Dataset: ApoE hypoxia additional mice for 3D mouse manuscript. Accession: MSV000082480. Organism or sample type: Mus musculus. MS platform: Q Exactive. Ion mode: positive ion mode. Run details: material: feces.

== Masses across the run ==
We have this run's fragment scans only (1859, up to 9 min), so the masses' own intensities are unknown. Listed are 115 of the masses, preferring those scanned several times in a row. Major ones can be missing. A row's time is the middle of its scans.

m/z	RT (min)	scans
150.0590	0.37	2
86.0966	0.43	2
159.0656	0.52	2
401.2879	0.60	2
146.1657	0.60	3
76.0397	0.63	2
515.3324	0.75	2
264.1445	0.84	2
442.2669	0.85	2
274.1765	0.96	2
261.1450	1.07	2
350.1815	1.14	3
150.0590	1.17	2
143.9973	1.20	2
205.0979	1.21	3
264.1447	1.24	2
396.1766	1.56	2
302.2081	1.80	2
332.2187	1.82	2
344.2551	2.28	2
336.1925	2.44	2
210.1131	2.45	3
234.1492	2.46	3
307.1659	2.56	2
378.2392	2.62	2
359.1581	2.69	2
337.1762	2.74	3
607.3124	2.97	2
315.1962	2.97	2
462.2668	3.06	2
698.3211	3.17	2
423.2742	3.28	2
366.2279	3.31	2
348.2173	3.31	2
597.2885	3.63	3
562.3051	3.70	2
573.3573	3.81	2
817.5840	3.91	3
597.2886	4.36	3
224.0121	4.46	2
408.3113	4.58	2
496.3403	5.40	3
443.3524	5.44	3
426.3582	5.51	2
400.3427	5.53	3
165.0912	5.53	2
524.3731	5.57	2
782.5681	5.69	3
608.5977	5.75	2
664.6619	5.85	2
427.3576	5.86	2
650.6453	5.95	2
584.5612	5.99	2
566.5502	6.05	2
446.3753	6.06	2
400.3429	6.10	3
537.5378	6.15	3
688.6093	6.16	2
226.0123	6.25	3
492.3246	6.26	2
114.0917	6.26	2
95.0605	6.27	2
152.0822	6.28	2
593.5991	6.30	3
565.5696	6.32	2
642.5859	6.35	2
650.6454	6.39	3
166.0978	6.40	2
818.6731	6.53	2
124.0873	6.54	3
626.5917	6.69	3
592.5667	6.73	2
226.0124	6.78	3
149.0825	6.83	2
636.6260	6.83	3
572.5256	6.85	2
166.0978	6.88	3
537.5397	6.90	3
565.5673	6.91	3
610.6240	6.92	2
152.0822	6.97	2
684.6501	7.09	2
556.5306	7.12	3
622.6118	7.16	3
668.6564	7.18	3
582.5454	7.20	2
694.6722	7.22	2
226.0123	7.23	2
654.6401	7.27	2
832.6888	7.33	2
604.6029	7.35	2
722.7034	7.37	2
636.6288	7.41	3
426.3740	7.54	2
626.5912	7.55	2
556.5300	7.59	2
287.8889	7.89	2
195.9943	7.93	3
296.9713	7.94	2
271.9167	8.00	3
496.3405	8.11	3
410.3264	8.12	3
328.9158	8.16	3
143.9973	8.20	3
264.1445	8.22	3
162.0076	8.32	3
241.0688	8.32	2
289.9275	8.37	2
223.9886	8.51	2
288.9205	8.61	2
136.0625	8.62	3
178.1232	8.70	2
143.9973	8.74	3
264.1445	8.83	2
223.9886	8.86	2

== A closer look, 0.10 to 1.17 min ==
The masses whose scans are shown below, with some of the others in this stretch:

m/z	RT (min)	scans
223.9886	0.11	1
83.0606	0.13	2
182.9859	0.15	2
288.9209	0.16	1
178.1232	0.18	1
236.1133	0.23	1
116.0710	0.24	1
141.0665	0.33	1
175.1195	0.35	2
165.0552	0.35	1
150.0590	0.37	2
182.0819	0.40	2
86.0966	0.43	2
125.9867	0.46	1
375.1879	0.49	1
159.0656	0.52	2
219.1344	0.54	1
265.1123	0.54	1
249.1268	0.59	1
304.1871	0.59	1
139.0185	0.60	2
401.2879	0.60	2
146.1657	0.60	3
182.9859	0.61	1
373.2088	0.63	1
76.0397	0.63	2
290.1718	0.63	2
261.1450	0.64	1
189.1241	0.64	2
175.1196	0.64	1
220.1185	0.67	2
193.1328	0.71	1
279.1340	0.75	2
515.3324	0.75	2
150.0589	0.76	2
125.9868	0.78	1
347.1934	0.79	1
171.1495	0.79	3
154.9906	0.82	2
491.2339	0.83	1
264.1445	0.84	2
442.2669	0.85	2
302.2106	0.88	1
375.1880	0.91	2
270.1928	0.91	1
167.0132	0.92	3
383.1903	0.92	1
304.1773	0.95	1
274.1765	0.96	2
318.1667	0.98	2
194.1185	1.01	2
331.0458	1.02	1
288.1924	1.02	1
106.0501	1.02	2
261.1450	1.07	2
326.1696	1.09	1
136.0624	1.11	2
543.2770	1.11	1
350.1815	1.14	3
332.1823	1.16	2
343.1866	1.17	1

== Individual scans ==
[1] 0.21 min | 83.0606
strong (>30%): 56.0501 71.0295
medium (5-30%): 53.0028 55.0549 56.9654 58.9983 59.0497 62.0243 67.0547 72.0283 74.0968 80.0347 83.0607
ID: The ion is C4H7N2+. A better scan would help confirm this. Some main peaks are unassigned, so the spectrum may be mixed.

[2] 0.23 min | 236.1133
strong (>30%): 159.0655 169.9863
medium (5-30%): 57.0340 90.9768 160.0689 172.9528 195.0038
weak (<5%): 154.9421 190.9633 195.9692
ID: The ion is C9H18NO6+. Some main peaks are unassigned, so the spectrum may be mixed.

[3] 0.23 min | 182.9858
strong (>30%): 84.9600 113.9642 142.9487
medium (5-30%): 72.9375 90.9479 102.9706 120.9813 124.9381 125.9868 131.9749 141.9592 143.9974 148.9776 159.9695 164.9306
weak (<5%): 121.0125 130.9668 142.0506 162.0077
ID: Reads as inorganic or metal-containing ion.

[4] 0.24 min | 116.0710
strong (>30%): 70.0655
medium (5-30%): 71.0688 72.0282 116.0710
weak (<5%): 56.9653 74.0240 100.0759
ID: Ion C5H10NO2+, likely [M+H]+ of C5H9NO2; structure open. Likely class: Carboxylic acids and derivatives.
Chance of each structure for C5H9NO2 [M+H]+:
  Proline, O=C(O)C1CCCN1: 0.44
  not listed: 0.56
Fragment ions:
  m/z 70.0655 C4H8N+ (CH2O2 lost)
  m/z 74.0240 C2H4NO2+ (C3H6 lost)
  m/z 116.0710 precursor

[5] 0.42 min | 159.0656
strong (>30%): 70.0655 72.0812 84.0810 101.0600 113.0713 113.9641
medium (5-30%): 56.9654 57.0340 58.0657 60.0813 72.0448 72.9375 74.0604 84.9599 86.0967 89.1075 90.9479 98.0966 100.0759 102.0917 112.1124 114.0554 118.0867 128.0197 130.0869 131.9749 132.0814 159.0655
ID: Small ions: 114.0554 C5H8NO2+, 113.0713 C5H9N2O+, 101.0600 C5H9O2+, 57.0340 C3H5O+. No formula scored well. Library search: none.

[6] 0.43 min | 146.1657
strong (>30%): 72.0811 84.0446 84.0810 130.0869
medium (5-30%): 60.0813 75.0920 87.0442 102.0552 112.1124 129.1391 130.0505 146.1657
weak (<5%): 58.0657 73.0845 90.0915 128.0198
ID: The ion is C7H20N3+. Some main peaks are unassigned, so the spectrum may be mixed.

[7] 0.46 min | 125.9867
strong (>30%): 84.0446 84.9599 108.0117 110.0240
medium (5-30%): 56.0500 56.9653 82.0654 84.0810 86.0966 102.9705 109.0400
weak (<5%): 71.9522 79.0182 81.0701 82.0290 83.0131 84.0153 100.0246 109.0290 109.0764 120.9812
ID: Reads as inorganic or metal-containing ion. A better scan would help confirm this.

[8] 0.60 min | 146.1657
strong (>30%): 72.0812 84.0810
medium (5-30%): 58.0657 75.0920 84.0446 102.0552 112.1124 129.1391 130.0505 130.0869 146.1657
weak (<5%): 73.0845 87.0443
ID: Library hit: spermidine; C7H19N3; [M+H]+; NCCCCNCCCN. Belongs to Organic nitrogen compounds / Organonitrogen compounds.
Fragment ions:
  m/z 58.0657 C3H8N+ (C4H12N2 lost)
  m/z 72.0812 C4H10N+ from *CCCCN
  m/z 75.0920 C3H11N2+ (C4H9N lost)
  m/z 129.1391 C7H17N2+ (NH3 lost)
  m/z 146.1657 precursor

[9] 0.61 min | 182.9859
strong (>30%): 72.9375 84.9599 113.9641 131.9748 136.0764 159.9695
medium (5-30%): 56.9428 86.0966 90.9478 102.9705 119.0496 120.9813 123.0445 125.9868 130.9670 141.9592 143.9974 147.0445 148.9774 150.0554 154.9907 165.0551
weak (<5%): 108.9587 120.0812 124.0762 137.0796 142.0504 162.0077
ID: Reads as inorganic or metal-containing ion.

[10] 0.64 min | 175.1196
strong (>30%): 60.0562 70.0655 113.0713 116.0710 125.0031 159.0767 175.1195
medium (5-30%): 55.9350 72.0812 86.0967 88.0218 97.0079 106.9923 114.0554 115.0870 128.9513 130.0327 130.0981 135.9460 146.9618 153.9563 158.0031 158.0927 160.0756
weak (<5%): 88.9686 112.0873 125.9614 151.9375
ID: [M+H]+ of C6H14N4O2, probably Arginine, NC(N)=NCCCC(N)C(=O)O. Likely class: Carboxylic acids and derivatives.
Chance of each structure for C6H14N4O2 [M+H]+:
  Arginine, NC(N)=NCCCC(N)C(=O)O: 0.80
  not listed: 0.20
Fragment ions:
  m/z 70.0655 C4H8N+
  m/z 72.0812 C4H10N+
  m/z 86.0967 C5H12N+ (CH3N3O2 lost)
  m/z 112.0873 C5H10N3+ (CH5NO2 lost)
  m/z 113.0713 C5H9N2O+ (CH6N2O lost)
  m/z 114.0554 C5H8NO2+ (CH7N3 lost)
  m/z 115.0870 C5H11N2O+ (CH4N2O lost)
  m/z 116.0710 C5H10NO2+ from *CCCC(N)C(=O)O
  m/z 130.0981 C5H12N3O+ (CH3NO lost)
  m/z 158.0927 C6H12N3O2+ (NH3 lost)
  m/z 175.1195 precursor

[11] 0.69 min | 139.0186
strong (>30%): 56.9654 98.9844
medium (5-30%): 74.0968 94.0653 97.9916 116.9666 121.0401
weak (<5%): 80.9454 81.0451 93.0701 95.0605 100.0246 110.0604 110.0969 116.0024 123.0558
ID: Likely calcium adduct ion: CaC4H7N2O+.

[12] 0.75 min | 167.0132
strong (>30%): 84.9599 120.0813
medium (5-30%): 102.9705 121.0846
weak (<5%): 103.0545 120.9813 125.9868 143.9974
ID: Likely calcium adduct ion: CaC5H7N2O2+.

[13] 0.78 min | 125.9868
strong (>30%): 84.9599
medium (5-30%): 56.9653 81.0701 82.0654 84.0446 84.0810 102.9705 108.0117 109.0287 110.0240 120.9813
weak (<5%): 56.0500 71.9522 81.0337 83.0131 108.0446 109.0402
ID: Likely calcium adduct ion: CaC3H4NO2+.

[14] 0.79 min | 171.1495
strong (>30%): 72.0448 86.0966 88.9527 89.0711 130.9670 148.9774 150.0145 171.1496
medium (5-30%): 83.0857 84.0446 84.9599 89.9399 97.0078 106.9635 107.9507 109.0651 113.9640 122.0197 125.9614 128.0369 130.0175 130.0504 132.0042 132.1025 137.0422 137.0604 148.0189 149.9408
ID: Tentatively 3-Cyclohexyl-1,1-dimethylurea, CN(C)C(=O)NC1CCCCC1 or a related isomer (C9H18N2O, [M+H]+). Some main peaks are unassigned, so the spectrum may be mixed.

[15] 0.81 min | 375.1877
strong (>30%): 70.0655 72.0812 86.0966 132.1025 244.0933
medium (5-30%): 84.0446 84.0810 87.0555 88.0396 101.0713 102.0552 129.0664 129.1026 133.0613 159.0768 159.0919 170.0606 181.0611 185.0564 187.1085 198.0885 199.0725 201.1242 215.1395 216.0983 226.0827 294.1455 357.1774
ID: Tentatively Asn-Glu-Ile, CCC(C)C(NC(=O)C(CCC(=O)O)NC(=O)C(N)CC(N)=O)C(=O)O or a related isomer (C15H26N4O7, [M+H]+). Likely class: Polypeptides.
Chance of each structure for C15H26N4O7 [M+H]+:
  Asn-Glu-Ile, CCC(C)C(NC(=O)C(CCC(=O)O)NC(=O)C(N)CC(N)=O)C(=O)O: 0.34
  Asn-Glu-Leu, CC(C)CC(NC(=O)C(CCC(=O)O)NC(=O)C(N)CC(N)=O)C(=O)O: 0.03
  not listed: 0.63
Fragment ions:
  m/z 70.0655 C4H8N+
  m/z 72.0812 C4H10N+
  m/z 84.0446 C4H6NO+
  m/z 84.0810 C5H10N+
  m/z 86.0966 C5H12N+
  m/z 87.0555 C3H7N2O+
  m/z 88.0396 C3H6NO2+
  m/z 101.0713 C4H9N2O+
  m/z 102.0552 C4H8NO2+
  m/z 129.0664 C5H9N2O2+
  m/z 129.1026 C6H13N2O+
  m/z 132.1025 C6H14NO2+
  m/z 133.0613 C4H9N2O3+
  m/z 159.0768 C6H11N2O3+
  m/z 159.0919 C10H11N2+
  m/z 170.0606 C11H8NO+
  m/z 181.0611 C8H9N2O3+
  m/z 185.0564 C7H9N2O4+
  m/z 187.1085 C8H15N2O3+
  m/z 198.0885 C8H12N3O3+
  m/z 199.0725 C8H11N2O4+
  m/z 201.1242 C9H17N2O3+
  m/z 215.1395 C10H19N2O3+
  m/z 216.0983 C8H14N3O4+
  m/z 226.0827 C9H12N3O4+
  m/z 244.0933 C9H14N3O5+
  m/z 294.1455 C14H20N3O4+
  m/z 357.1774 C15H25N4O6+ (H2O lost)

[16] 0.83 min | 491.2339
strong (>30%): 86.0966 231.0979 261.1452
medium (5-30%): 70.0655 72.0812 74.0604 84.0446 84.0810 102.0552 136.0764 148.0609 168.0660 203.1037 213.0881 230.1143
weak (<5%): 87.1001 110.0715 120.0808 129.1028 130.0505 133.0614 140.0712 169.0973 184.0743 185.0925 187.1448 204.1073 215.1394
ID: Ion C20H35N4O10+, likely [M+H]+ of C20H34N4O10; structure open. Likely class: Polypeptides.
Fragment ions:
  m/z 70.0655 C4H8N+
  m/z 72.0812 C4H10N+
  m/z 74.0604 C3H8NO+
  m/z 84.0446 C4H6NO+
  m/z 84.0810 C5H10N+
  m/z 86.0966 C5H12N+
  m/z 102.0552 C4H8NO2+
  m/z 133.0614 C4H9N2O3+
  m/z 136.0764 C8H10NO+
  m/z 140.0712 C7H10NO2+
  m/z 148.0609 C5H10NO4+
  m/z 168.0660 C8H10NO3+
  m/z 169.0973 C8H13N2O2+
  m/z 187.1448 C9H19N2O2+
  m/z 203.1037 C8H15N2O4+
  m/z 213.0881 C9H13N2O4+
  m/z 215.1394 C10H19N2O3+
  m/z 230.1143 C9H16N3O4+
  m/z 231.0979 C9H15N2O5+
  m/z 261.1452 C11H21N2O5+

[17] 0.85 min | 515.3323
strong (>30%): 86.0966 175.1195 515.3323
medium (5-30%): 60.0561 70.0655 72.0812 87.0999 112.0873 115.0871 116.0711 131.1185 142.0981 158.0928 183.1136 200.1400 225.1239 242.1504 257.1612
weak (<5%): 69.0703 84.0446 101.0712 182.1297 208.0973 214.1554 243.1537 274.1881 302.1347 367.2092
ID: Ion C22H43N8O6+, likely [M+H]+ of C22H42N8O6; structure open.
Fragment ions:
  m/z 69.0703 C5H9+
  m/z 70.0655 C4H8N+
  m/z 72.0812 C4H10N+
  m/z 86.0966 C5H12N+
  m/z 112.0873 C5H10N3+
  m/z 115.0871 C5H11N2O+
  m/z 116.0711 C5H10NO2+
  m/z 131.1185 C6H15N2O+
  m/z 142.0981 C6H12N3O+
  m/z 158.0928 C6H12N3O2+
  m/z 175.1195 C6H15N4O2+
  m/z 182.1297 C9H16N3O+
  m/z 183.1136 C9H15N2O2+
  m/z 200.1400 C9H18N3O2+
  m/z 225.1239 C11H17N2O3+
  m/z 242.1504 C11H20N3O3+
  m/z 257.1612 C11H21N4O3+
  m/z 274.1881 C11H24N5O3+
  m/z 302.1347 C12H20N3O6+
  m/z 515.3323 precursor

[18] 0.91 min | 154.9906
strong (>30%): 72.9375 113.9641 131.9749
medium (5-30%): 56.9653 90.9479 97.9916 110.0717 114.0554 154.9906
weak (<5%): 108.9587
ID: Reads as inorganic or metal-containing ion.

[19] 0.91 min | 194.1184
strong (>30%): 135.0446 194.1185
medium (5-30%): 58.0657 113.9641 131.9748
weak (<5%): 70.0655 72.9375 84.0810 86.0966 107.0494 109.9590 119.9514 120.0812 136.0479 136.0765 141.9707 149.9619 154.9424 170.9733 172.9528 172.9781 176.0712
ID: The ion is C11H16NO2+.
Fragment ions:
  m/z 58.0657 C3H8N+
  m/z 70.0655 C4H8N+
  m/z 107.0494 C7H7O+ (C4H9NO lost)
  m/z 120.0812 C8H10N+ (C3H6O2 lost)
  m/z 135.0446 C8H7O2+ (C3H9N lost)
  m/z 136.0765 C8H10NO+ (C3H6O lost)
  m/z 194.1185 precursor

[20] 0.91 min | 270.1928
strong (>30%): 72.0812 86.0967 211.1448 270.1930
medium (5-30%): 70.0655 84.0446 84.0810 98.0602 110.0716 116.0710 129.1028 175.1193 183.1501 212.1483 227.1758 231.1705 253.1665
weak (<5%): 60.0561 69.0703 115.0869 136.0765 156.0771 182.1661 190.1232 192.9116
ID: Ion C12H24N5O2+, likely [M+H]+ of C12H23N5O2; structure open. Likely class: Carboxylic acids and derivatives.
Chance of each structure for C12H23N5O2 [M+H]+:
  cyclo(L-Leu-Arg), CC(C)CC1NC(=O)C(CCCNC(=N)N)NC1=O: 0.36
  CCC(C)C1NC(=O)C(CCCNC(=N)N)NC1=O (in silico): 0.08
  not listed: 0.56
Fragment ions:
  m/z 70.0655 C4H8N+
  m/z 72.0812 C4H10N+
  m/z 84.0446 C4H6NO+
  m/z 84.0810 C5H10N+
  m/z 86.0967 C5H12N+
  m/z 98.0602 C5H8NO+
  m/z 110.0716 C5H8N3+
  m/z 116.0710 C5H10NO2+
  m/z 129.1028 C6H13N2O+
  m/z 136.0765 C8H10NO+
  m/z 156.0771 C6H10N3O2+
  m/z 175.1193 C6H15N4O2+ (C6H9N lost)
  m/z 183.1501 C10H19N2O+ (C2H5N3O lost)
  m/z 211.1448 C11H19N2O2+ (CH5N3 lost)
  m/z 253.1665 C12H21N4O2+ (NH3 lost)
  m/z 270.1930 precursor

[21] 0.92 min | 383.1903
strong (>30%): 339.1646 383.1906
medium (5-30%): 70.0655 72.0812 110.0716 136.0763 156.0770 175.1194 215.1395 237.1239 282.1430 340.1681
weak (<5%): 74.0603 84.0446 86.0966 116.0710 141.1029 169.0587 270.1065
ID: Ion C15H28N4NaO6+, likely [M+Na]+ of C15H28N4O6; structure open.
Fragment ions:
  m/z 70.0655 C4H8N+
  m/z 72.0812 C4H10N+
  m/z 74.0603 C3H8NO+
  m/z 84.0446 C4H6NO+
  m/z 86.0966 C5H12N+
  m/z 110.0716 C5H8N3+
  m/z 136.0763 C8H10NO+
  m/z 141.1029 C7H13N2O+
  m/z 156.0770 C6H10N3O2+
  m/z 169.0587 C5H10N2NaO3+
  m/z 175.1194 C6H15N4O2+
  m/z 215.1395 C10H19N2O3+
  m/z 237.1239 C12H17N2O3+
  m/z 270.1065 C9H17N3NaO5+
  m/z 282.1430 C11H21N3NaO4+
  m/z 339.1646 C13H24N4NaO5+ (C2H4O lost)
  m/z 383.1906 precursor

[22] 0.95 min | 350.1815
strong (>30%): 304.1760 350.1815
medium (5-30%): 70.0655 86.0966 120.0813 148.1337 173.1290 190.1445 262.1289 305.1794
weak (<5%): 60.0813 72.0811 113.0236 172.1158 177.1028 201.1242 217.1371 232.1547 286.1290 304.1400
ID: Tentative composition C15H28NO8+.
Fragment ions:
  m/z 70.0655 C4H8N+
  m/z 72.0811 C4H10N+
  m/z 86.0966 C5H12N+
  m/z 113.0236 C5H5O3+
  m/z 120.0813 C8H10N+
  m/z 148.1337 C7H18NO2+
  m/z 190.1445 C9H20NO3+
  m/z 262.1289 C11H20NO6+ (C4H8O2 lost)
  m/z 304.1400 C13H22NO7+ (C2H6O lost)
  m/z 304.1760 C14H26NO6+ (CH2O2 lost)
  m/z 350.1815 precursor

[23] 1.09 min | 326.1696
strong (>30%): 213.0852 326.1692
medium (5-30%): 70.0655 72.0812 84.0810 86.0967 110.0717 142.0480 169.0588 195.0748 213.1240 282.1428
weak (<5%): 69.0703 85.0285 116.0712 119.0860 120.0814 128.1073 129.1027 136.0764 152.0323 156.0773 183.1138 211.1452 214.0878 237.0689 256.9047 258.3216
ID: Ion C13H25N3NaO5+, likely [M+Na]+ of C13H25N3O5; structure open.
Fragment ions:
  m/z 70.0655 C4H8N+
  m/z 72.0812 C4H10N+
  m/z 84.0810 C5H10N+
  m/z 85.0285 C4H5O2+
  m/z 86.0967 C5H12N+
  m/z 110.0717 C5H8N3+
  m/z 120.0814 C8H10N+
  m/z 136.0764 C8H10NO+
  m/z 142.0480 C4H9NNaO3+
  m/z 156.0773 C6H10N3O2+
  m/z 169.0588 C5H10N2NaO3+
  m/z 195.0748 C7H12N2NaO3+
  m/z 211.1452 C11H19N2O2+
  m/z 213.0852 C7H14N2NaO4+
  m/z 213.1240 C10H17N2O3+
  m/z 282.1428 C11H21N3NaO4+ (C2H4O lost)
  m/z 326.1692 precursor

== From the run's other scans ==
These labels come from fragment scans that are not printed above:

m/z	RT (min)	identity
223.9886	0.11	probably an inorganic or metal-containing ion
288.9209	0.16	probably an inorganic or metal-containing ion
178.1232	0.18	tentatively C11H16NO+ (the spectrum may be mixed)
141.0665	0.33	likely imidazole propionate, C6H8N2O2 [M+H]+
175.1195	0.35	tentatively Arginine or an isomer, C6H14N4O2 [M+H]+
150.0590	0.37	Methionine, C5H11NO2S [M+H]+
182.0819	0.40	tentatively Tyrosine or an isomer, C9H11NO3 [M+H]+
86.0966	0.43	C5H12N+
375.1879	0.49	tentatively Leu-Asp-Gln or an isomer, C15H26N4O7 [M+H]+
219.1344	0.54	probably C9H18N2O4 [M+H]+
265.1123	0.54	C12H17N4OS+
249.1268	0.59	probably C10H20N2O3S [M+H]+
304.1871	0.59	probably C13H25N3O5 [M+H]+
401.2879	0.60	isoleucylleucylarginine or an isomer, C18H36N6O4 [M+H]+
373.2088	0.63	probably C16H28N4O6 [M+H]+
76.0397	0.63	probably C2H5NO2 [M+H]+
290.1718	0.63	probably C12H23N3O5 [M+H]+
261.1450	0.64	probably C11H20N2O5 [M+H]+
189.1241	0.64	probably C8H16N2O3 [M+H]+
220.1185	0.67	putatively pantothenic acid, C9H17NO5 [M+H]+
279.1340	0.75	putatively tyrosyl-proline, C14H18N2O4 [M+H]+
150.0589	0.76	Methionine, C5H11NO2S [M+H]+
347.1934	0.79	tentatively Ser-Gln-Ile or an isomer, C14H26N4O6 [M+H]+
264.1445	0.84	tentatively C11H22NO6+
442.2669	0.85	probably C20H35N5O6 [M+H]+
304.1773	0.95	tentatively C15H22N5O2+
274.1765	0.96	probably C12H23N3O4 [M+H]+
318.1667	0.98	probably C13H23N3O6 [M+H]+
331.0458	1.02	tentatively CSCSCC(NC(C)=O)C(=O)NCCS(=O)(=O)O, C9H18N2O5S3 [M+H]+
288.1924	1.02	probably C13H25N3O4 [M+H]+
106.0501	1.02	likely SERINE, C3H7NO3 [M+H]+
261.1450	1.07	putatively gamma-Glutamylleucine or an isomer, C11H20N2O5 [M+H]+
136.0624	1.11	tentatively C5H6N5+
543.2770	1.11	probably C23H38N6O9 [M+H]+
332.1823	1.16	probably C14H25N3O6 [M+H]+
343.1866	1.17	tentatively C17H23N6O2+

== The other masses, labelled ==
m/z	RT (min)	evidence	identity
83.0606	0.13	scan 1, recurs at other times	probably C4H7N2+ (the spectrum may be mixed) (perhaps background, or a peak's tail)
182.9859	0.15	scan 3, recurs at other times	probably an inorganic or metal-containing ion (perhaps background, or a peak's tail)
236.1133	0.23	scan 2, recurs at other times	probably C9H18NO6+ (the spectrum may be mixed) (perhaps background, or a peak's tail)
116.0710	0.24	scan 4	probably C5H9NO2 [M+H]+
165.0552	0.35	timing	probably [M+H-NH3]+ of the molecule that gives 182.0819 (tentatively Tyrosine or an isomer)
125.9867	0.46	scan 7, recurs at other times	probably an inorganic or metal-containing ion (perhaps background, or a peak's tail)
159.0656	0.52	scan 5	not assigned
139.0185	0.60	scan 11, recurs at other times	probably a calcium adduct ion (perhaps background, or a peak's tail)
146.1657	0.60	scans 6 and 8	putatively spermidine, C7H19N3 [M+H]+
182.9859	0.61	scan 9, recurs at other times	probably an inorganic or metal-containing ion (perhaps background, or a peak's tail)
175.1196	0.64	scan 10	likely Arginine, C6H14N4O2 [M+H]+
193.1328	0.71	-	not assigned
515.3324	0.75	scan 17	probably C22H42N8O6 [M+H]+
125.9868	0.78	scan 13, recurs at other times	probably a calcium adduct ion (perhaps background, or a peak's tail)
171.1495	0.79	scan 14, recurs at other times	tentatively 3-Cyclohexyl-1,1-dimethylurea or an isomer, C9H18N2O [M+H]+ (the spectrum may be mixed) (perhaps background, or a peak's tail)
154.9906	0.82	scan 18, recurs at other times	probably an inorganic or metal-containing ion (perhaps background, or a peak's tail)
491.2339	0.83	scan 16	probably C20H34N4O10 [M+H]+
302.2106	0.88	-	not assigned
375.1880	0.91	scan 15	tentatively Asn-Glu-Ile or an isomer, C15H26N4O7 [M+H]+
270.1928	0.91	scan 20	probably C12H23N5O2 [M+H]+
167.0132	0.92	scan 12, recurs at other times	probably a calcium adduct ion (perhaps background, or a peak's tail)
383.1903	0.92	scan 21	probably C15H28N4O6 [M+Na]+
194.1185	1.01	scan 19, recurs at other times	C11H16NO2+ (perhaps background, or a peak's tail)
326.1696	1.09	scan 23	probably C13H25N3O5 [M+Na]+
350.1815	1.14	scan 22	tentatively C15H28NO8+

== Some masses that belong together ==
- At 0.40 min, 2 masses probably come from one molecule, tentatively Tyrosine or an isomer (C9H11NO3): 182.0819 [M+H]+ and 165.0552 [M+H-NH3]+.